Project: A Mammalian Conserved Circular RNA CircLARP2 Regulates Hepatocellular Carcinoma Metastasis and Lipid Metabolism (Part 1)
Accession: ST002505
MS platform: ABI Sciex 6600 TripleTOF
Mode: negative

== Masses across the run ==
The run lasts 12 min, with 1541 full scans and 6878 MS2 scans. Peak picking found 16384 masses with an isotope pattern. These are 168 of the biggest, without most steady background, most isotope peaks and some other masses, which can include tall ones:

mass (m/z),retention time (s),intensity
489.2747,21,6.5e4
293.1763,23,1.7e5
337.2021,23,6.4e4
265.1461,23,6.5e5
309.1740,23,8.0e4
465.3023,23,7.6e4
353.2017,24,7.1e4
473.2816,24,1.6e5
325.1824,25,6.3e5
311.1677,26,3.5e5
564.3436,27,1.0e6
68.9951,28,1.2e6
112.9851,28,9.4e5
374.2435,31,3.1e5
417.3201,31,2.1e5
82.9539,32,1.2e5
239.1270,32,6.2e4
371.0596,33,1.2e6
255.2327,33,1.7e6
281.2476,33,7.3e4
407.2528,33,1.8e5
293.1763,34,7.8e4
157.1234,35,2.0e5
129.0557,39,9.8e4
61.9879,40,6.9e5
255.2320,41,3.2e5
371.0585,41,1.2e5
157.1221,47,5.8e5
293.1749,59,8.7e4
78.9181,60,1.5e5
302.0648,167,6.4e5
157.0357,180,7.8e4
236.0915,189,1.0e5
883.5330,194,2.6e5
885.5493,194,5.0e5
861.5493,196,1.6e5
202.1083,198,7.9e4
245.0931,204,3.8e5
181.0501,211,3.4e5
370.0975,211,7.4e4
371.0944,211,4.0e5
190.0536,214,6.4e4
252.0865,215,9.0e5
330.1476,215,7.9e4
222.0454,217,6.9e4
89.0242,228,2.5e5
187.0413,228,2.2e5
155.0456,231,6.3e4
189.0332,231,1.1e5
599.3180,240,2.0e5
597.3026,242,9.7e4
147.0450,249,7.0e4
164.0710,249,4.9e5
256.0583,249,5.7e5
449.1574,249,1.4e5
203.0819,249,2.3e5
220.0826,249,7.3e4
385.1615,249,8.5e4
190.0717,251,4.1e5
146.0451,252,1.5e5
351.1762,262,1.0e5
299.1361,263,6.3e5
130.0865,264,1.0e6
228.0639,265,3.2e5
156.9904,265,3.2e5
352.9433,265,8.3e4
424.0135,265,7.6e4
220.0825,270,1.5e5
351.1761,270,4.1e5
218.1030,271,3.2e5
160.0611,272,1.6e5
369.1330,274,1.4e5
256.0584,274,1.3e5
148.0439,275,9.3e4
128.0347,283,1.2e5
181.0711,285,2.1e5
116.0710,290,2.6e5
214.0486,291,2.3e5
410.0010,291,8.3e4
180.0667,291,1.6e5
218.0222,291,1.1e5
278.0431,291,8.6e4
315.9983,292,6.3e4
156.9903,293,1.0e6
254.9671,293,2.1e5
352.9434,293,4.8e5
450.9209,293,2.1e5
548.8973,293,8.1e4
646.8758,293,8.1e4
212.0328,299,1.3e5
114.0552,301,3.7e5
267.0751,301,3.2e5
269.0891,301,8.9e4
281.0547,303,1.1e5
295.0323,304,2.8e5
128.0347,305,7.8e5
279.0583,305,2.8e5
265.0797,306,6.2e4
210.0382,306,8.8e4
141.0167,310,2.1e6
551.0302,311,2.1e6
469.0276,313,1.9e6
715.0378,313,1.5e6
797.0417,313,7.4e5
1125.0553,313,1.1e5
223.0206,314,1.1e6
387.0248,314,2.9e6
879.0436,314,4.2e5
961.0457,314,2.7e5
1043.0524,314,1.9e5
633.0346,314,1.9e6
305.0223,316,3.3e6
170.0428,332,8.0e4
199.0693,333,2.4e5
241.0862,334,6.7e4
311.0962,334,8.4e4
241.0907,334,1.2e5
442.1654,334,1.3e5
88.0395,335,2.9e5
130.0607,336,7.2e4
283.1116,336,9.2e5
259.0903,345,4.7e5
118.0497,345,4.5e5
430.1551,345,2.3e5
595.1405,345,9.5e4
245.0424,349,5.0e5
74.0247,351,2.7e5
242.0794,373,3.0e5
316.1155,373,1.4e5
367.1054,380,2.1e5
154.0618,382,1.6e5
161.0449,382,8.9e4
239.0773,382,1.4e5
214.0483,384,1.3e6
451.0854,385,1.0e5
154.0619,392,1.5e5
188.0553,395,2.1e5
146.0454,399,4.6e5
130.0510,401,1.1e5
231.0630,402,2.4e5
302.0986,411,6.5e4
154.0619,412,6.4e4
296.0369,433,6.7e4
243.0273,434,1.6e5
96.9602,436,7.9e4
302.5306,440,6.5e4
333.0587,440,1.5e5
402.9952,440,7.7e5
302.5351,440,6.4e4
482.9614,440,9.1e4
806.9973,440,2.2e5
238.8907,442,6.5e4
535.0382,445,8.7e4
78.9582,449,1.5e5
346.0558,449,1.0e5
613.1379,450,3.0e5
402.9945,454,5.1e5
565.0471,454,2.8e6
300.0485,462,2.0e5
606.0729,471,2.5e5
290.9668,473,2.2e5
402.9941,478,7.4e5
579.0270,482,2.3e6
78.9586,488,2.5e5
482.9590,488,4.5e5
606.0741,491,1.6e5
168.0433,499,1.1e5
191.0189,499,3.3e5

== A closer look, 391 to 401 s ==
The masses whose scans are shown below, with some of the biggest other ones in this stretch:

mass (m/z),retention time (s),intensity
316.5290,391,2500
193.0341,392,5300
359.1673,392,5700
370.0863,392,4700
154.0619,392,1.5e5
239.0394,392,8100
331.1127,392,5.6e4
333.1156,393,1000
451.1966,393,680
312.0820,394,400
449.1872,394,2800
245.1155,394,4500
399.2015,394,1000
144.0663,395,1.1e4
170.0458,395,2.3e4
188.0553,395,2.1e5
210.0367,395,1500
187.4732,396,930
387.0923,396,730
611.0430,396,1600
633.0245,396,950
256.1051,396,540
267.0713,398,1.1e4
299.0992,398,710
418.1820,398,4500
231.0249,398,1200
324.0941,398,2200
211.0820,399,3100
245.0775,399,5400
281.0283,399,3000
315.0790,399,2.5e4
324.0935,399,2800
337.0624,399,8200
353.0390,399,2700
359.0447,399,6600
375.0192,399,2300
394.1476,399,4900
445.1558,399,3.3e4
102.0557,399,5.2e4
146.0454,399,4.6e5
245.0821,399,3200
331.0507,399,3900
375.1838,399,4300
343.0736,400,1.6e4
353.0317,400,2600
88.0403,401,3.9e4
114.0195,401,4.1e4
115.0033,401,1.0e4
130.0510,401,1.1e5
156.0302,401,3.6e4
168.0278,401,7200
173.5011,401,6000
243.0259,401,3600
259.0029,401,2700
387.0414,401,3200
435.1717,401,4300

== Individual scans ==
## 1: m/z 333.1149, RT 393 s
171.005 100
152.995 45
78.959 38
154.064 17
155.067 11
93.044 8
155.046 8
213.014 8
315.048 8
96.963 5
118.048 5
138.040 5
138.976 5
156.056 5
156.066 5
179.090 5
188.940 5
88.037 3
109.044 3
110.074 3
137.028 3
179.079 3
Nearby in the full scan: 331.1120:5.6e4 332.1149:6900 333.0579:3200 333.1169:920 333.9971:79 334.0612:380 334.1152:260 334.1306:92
Ranked ion formulas (unconfirmed): C12H22N4O3PS-, score 0.11. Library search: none. The spectrum may be mixed.

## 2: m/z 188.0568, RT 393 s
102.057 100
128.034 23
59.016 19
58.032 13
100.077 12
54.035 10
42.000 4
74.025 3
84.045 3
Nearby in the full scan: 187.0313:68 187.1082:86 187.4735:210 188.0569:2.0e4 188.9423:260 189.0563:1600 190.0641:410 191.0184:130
Putatively N-acetyl-dl-glutamic acid (C7H11NO5, [M-H]-): CC(O)=NC(CCC(=O)O)C(=O)O Stereochemistry is not determined. (Organic acids and derivatives / Carboxylic acids and derivatives).
Peak formulas, by exact mass:
- 128.034 C5H6NO3- from *CC(N=C(C)O)C(=O)O
- 102.057 C4H8NO2-
- 100.077 C5H10NO-
- 84.045 C4H6NO-
- 74.025 C2H4NO2- glycinate
- 54.035 C3H4N-
- 42.000 CNO-

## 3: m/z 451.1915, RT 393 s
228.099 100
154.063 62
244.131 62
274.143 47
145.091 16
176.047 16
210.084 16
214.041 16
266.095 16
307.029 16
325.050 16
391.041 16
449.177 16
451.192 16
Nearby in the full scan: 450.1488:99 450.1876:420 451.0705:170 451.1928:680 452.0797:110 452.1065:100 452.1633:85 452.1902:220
Ranked ion formulas (unconfirmed): C22H31N2O6S-, score 0.10. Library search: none.

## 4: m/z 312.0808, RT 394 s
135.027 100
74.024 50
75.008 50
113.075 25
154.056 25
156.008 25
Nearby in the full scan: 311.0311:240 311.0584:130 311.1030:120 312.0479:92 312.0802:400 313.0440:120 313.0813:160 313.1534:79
Small ions: 75.008 C2H3O3-, 74.024 C2H4NO2-. Possible markers: 74.024 (glycinate). No formula scored well. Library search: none.

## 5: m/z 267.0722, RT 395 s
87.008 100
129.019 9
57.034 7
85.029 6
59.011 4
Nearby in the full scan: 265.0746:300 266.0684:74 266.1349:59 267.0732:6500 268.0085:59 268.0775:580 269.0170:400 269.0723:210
Tentatively deamino-beta-neuraminic acid, O=C(O)C1(O)CC(O)C(O)C(C(O)C(O)CO)O1 (C9H16O9, [M-H]-).
Peak formulas, by exact mass:
- 129.019 C5H5O4-
- 87.008 C3H3O3-
- 85.029 C4H5O2-
- 57.034 C3H5O-
Chance of each structure for C9H16O9 [M-H]-:
- deamino-beta-neuraminic acid, O=C(O)C1(O)CC(O)C(O)C(C(O)C(O)CO)O1, p=0.63
- siaX, O=C(O)C(=O)CC(O)C(O)C(O)C(O)C(O)CO, p=0.18
- something else, p=0.19

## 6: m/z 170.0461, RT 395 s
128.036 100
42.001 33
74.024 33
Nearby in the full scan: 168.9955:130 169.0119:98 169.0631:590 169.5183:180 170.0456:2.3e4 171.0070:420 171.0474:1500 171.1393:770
Comes out with scan 2, and together they fit one molecule, C7H11NO5, as [M-H]- there and [M-H-H2O]- here. So this ion is probably C7H8NO4-.
Peak formulas, by exact mass:
- 128.036 C5H6NO3-
- 74.024 C2H4NO2-
Chance of each structure for C7H9NO4 [M-H]-:
- 1-acetyl-5-oxopyrrolidine-2-carboxylic acid, CC(=O)N1C(=O)CCC1C(=O)O, p=0.25
- (3-methyl-2,5-dioxopyrrolidin-1-yl) acetate, CC(=O)ON1C(=O)CC(C)C1=O, p=0.06
- something else, p=0.69

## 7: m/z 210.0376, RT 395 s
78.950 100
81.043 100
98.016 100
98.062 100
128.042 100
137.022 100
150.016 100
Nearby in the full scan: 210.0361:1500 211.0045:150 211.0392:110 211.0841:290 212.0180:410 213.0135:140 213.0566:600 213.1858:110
Comes out with scan 2, and together they fit one molecule, C7H11NO5, as [M-H]- there and [M+Na-2H]- here. The ion is then C7H9NNaO5-.

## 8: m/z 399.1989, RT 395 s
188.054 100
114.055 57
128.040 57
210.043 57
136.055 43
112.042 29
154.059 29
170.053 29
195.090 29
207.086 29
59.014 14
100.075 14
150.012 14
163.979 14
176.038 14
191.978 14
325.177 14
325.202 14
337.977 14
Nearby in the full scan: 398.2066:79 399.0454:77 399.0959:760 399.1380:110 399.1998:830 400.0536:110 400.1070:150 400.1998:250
Small ions: 112.042 C5H6NO2-, 59.014 C2H3O2-. No formula scored well. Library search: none. The spectrum may be mixed.

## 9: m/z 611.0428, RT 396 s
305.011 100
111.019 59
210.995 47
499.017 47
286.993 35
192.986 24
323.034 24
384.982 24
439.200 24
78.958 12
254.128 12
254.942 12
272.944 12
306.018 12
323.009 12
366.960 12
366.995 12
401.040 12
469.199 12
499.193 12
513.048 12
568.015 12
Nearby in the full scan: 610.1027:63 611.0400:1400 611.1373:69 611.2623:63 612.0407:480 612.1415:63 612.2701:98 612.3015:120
Likely formula C18H22N4O16P2 ([M-H]-, ion C18H21N4O16P2-).
Peak formulas, by exact mass:
- 111.019 C4H3N2O2-
- 78.958 O3P-
Chance of each structure for C18H22N4O16P2 [M-H]-:
- O=c1ccn(C2OC3COP(=O)(O)OC4C(COP(=O)(O)OC3C2O)OC(n2ccc(=O)[nH]c2=O)C4O)c(=O)[nH]1, p=0.49
- O=c1ccn(C2OC3COP(=O)(O)OC4C(O)C(COP(=O)(O)OC3C2O)OC4n2ccc(=O)[nH]c2=O)c(=O)[nH]1, p=0.14
- something else, p=0.37

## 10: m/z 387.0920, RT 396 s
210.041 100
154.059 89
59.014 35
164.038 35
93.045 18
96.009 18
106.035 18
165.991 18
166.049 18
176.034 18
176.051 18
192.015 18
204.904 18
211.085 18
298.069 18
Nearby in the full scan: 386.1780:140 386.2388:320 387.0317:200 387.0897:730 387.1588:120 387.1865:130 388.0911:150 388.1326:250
Small ions: 96.009 C4H2NO2-, 59.014 C2H3O2-. No formula scored well. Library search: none. The spectrum may be mixed.

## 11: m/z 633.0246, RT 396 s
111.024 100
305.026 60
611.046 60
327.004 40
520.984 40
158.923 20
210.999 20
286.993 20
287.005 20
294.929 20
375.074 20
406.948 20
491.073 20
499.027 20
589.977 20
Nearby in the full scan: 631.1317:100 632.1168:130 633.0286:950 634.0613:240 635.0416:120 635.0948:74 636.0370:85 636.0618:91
Comes out with scan 9, and the two masses fit one molecule, C18H22N4O16P2, as [M-H]- there and [M+Na-2H]- here. Tentatively O=c1ccn(C2OC3COP(=O)(O)OC4C(COP(=O)(O)OC3C2O)OC(n2ccc(=O)[nH]c2=O)C4O)c(=O)[nH]1 (C18H22N4O16P2, [M+Na-2H]-). Likely class: Pyrimidine nucleotides. Another ion of the same compound would help confirm this.
Peak formulas, by exact mass:
- 589.977 C16H15N3NaO16P2-

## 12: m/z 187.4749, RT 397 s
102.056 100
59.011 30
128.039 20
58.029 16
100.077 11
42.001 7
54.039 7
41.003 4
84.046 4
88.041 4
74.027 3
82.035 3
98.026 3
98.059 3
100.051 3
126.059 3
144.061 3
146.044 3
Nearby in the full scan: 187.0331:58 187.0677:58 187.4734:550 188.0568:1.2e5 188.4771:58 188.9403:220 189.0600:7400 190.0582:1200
No formula scored well. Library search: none. The spectrum may be mixed.

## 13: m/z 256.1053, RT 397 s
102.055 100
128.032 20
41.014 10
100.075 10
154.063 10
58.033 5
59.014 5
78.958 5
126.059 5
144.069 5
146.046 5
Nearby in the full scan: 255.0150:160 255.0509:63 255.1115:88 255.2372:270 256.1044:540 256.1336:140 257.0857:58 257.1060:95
Small ions: 102.055 C4H8NO2-, 59.014 C2H3O2-. No formula scored well. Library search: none.

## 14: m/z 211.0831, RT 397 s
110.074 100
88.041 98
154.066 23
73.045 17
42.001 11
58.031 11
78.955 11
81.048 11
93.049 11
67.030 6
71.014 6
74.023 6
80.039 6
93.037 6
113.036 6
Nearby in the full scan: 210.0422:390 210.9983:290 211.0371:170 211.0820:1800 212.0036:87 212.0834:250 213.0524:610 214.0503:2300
Likely formula C8H12N4O3 ([M-H]-, ion C8H11N4O3-). Likely class: Carboxylic acids and derivatives.
Peak formulas, by exact mass:
- 113.036 C4H5N2O2-
- 88.041 C3H6NO2-
- 71.014 C3H3O2-
- 67.030 C3H3N2-
- 58.031 C2H4NO-

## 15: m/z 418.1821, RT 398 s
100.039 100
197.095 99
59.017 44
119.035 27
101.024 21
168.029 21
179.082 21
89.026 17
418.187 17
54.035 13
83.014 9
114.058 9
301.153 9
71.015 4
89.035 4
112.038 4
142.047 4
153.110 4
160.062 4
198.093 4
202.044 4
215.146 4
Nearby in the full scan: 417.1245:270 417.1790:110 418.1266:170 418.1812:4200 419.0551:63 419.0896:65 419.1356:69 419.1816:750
Likely formula C17H29N3O9 ([M-H]-, ion C17H28N3O9-).
Peak formulas, by exact mass:
- 418.187 precursor
- 215.146 C15H19O-
- 198.093 C13H12NO-
- 179.082 C9H11N2O2-
- 168.029 C7H6NO4-
- 160.062 C6H10NO4-
- 119.035 C4H7O4-
- 101.024 C4H5O3-
- 100.039 C4H6NO2-
- 89.035 C2H5N2O2-
- 89.026 C3H5O3-
- 83.014 C4H3O2-
- 71.015 C3H3O2-
- 54.035 C3H4N-
Chance of each structure for C17H29N3O9 [M-H]-:
- CC(=O)NC1C(OC(C)C(N)C(=O)N2CCCC2C(=O)O)OC(CO)C(O)C1O (in silico), p=0.11
- CC(=O)NC1C(OC(C)C(NC(=O)C2CCCN2)C(=O)O)OC(CO)C(O)C1O (in silico), p=0.07
- something else, p=0.82

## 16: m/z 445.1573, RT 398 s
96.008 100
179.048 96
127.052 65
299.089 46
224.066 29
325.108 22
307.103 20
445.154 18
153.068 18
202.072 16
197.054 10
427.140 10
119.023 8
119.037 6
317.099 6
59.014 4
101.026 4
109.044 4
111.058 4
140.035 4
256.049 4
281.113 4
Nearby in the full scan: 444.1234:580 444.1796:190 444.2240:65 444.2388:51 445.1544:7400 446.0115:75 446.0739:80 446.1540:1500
Likely metal adduct ion.

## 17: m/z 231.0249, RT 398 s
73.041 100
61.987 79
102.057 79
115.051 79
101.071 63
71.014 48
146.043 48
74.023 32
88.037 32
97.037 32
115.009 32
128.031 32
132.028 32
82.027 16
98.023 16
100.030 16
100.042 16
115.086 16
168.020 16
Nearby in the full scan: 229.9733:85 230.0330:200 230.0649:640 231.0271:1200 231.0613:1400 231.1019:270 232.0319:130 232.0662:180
Small ions: 73.041 C2H5N2O-, 71.014 C3H3O2-. No formula scored well. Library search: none. The spectrum may be mixed.

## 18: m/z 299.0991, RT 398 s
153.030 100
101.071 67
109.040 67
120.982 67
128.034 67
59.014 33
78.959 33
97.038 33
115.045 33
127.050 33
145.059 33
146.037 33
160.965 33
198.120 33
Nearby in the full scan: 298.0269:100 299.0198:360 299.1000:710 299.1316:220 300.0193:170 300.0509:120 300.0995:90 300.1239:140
Best ion formula, uncertain: C11H15N4O6-. A better scan would help confirm this.
Peak formulas, by exact mass:
- 153.030 C6H5N2O3-
- 127.050 C5H7N2O2-
- 109.040 C5H5N2O-
- 101.071 C4H9N2O-
- 59.014 C2H3O2-
Chance of each structure for C11H16N4O6 [M-H]-:
- NC(=O)CC(NC(=O)C1CCC(=O)N1)C(=O)NCC(=O)O, p=0.15
- NC(=O)CCC(NC(=O)NC1CCC(=O)NC1=O)C(=O)O, p=0.05
- something else, p=0.80

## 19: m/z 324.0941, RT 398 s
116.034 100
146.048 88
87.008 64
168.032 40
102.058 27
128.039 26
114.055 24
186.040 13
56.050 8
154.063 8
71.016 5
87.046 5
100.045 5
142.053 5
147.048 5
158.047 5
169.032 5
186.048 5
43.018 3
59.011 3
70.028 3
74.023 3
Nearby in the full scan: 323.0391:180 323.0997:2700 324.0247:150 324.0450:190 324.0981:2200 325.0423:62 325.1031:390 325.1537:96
Best ion formula, uncertain: C11H18NO10-.
Peak formulas, by exact mass:
- 186.040 C7H8NO5-
- 158.047 C6H8NO4-
- 116.034 C4H6NO3-
- 114.055 C5H8NO2-
- 87.046 C4H7O2-
- 87.008 C3H3O3-
- 56.050 C3H6N-
Chance of each structure for C11H19NO10 [M-H]-:
- O=C(O)CCC(NCC(O)C(O)C(O)C(O)C(=O)O)C(=O)O, p=0.19
- N-Glycolylneuraminic acid, O=C(CO)NC1C(O)CC(O)(C(=O)O)OC1C(O)C(O)CO, p=0.10
- O=C(O)CCC(NC(=O)C(O)C(O)C(O)C(O)CO)C(=O)O, p=0.04
- something else, p=0.67

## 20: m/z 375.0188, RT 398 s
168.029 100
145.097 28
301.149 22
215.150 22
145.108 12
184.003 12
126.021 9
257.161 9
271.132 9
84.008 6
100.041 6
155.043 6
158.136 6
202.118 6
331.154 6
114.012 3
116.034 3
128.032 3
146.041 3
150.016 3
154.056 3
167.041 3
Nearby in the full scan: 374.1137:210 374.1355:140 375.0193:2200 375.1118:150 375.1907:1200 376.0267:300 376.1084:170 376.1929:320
Small ions: 100.041 C4H6NO2-, 84.008 C3H2NO2-. No formula scored well. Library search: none.

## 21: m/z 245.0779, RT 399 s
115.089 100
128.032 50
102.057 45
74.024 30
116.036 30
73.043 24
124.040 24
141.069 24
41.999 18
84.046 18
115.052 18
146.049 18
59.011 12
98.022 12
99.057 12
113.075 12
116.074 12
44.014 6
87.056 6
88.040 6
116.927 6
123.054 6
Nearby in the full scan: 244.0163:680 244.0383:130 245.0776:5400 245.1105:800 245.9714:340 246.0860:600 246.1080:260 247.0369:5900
The ion is C9H13N2O6-. Likely class: Carboxylic acids and derivatives.
Peak formulas, by exact mass:
- 124.040 C6H6NO2-
- 116.036 C4H6NO3-
- 115.089 C5H11N2O-
- 115.052 C4H7N2O2-
- 102.057 C4H8NO2-
- 99.057 C4H7N2O-
- 88.040 C3H6NO2-
- 87.056 C3H7N2O-
- 84.046 C4H6NO-
- 74.024 C2H4NO2-
- 44.014 CH2NO-
- 41.999 CNO-

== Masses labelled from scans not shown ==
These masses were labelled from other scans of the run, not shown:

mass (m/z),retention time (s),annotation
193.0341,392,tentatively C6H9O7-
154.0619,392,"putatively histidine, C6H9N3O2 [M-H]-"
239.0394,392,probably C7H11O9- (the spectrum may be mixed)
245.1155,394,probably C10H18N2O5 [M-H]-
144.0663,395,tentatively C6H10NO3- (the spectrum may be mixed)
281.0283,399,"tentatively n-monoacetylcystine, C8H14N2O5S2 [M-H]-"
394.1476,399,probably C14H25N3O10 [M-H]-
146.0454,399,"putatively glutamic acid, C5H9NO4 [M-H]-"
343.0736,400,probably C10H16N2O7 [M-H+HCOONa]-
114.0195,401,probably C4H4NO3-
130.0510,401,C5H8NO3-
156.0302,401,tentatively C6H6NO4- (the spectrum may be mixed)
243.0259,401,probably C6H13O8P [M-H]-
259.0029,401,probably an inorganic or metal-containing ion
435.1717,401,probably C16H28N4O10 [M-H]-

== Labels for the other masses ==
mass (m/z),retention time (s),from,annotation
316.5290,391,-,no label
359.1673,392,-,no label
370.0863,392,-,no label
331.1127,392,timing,probably [2M+Na-2H]- of the molecule that gives 154.0619 (putatively histidine)
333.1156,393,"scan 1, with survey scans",probably an isotope peak of 331.1127
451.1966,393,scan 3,no label
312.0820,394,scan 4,no label
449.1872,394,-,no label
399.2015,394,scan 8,no label
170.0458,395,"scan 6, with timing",probably [M-H-H2O]- of the molecule that gives 188.0553 (putatively N-acetyl-dl-glutamic acid)
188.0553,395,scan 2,"putatively N-acetyl-dl-glutamic acid, C7H11NO5 [M-H]-"
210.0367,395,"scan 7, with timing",probably [M+Na-2H]- of the molecule that gives 188.0553 (putatively N-acetyl-dl-glutamic acid)
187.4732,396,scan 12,no label
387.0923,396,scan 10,no label
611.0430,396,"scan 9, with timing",probably [M-H]- of the molecule that gives 633.0245 (C18H22N4O16P2)
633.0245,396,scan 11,"tentatively O=c1ccn(C2OC3COP(=O)(O)OC4C(COP(=O)(O)OC3C2O)OC(n2ccc(=O)[nH]c2=O)C4O)c(=O)[nH]1, C18H22N4O16P2 [M+Na-2H]-"
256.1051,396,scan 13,no label
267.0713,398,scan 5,"tentatively deamino-beta-neuraminic acid, C9H16O9 [M-H]-"
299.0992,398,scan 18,tentatively C11H15N4O6-
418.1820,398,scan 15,probably C17H29N3O9 [M-H]-
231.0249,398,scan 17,no label
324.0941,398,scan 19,tentatively C11H18NO10-
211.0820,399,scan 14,probably C8H12N4O3 [M-H]-
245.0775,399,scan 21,C9H13N2O6-
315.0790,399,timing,probably [2M+Na-2H]- of the molecule that gives 146.0454 (putatively glutamic acid)
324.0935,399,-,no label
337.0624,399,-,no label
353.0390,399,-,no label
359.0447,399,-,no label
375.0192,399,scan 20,no label
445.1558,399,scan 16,probably a metal adduct ion
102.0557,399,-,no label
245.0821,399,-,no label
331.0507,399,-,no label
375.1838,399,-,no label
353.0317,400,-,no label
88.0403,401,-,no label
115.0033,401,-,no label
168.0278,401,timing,probably [M+Na-2H]- of the molecule that gives 146.0454 (putatively glutamic acid)
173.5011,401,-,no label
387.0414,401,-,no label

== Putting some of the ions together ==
- At 392 s, 2 masses probably come from one molecule, putatively histidine (C6H9N3O2): 154.0619 [M-H]- and 331.1127 [2M+Na-2H]-.
- At 395 s, 3 masses probably come from one molecule, putatively N-acetyl-dl-glutamic acid (C7H11NO5): 188.0553 [M-H]-, 210.0367 [M+Na-2H]- and 170.0458 [M-H-H2O]-.
- At 396 s, 2 masses probably come from one molecule, tentatively O=c1ccn(C2OC3COP(=O)(O)OC4C(COP(=O)(O)OC3C2O)OC(n2ccc(=O)[nH]c2=O)C4O)c(=O)[nH]1 (C18H22N4O16P2): 633.0245 [M+Na-2H]- and 611.0430 [M-H]-.
- At 399 s, 3 masses probably come from one molecule, putatively glutamic acid (C5H9NO4): 146.0454 [M-H]-, 168.0278 [M+Na-2H]- and 315.0790 [2M+Na-2H]-.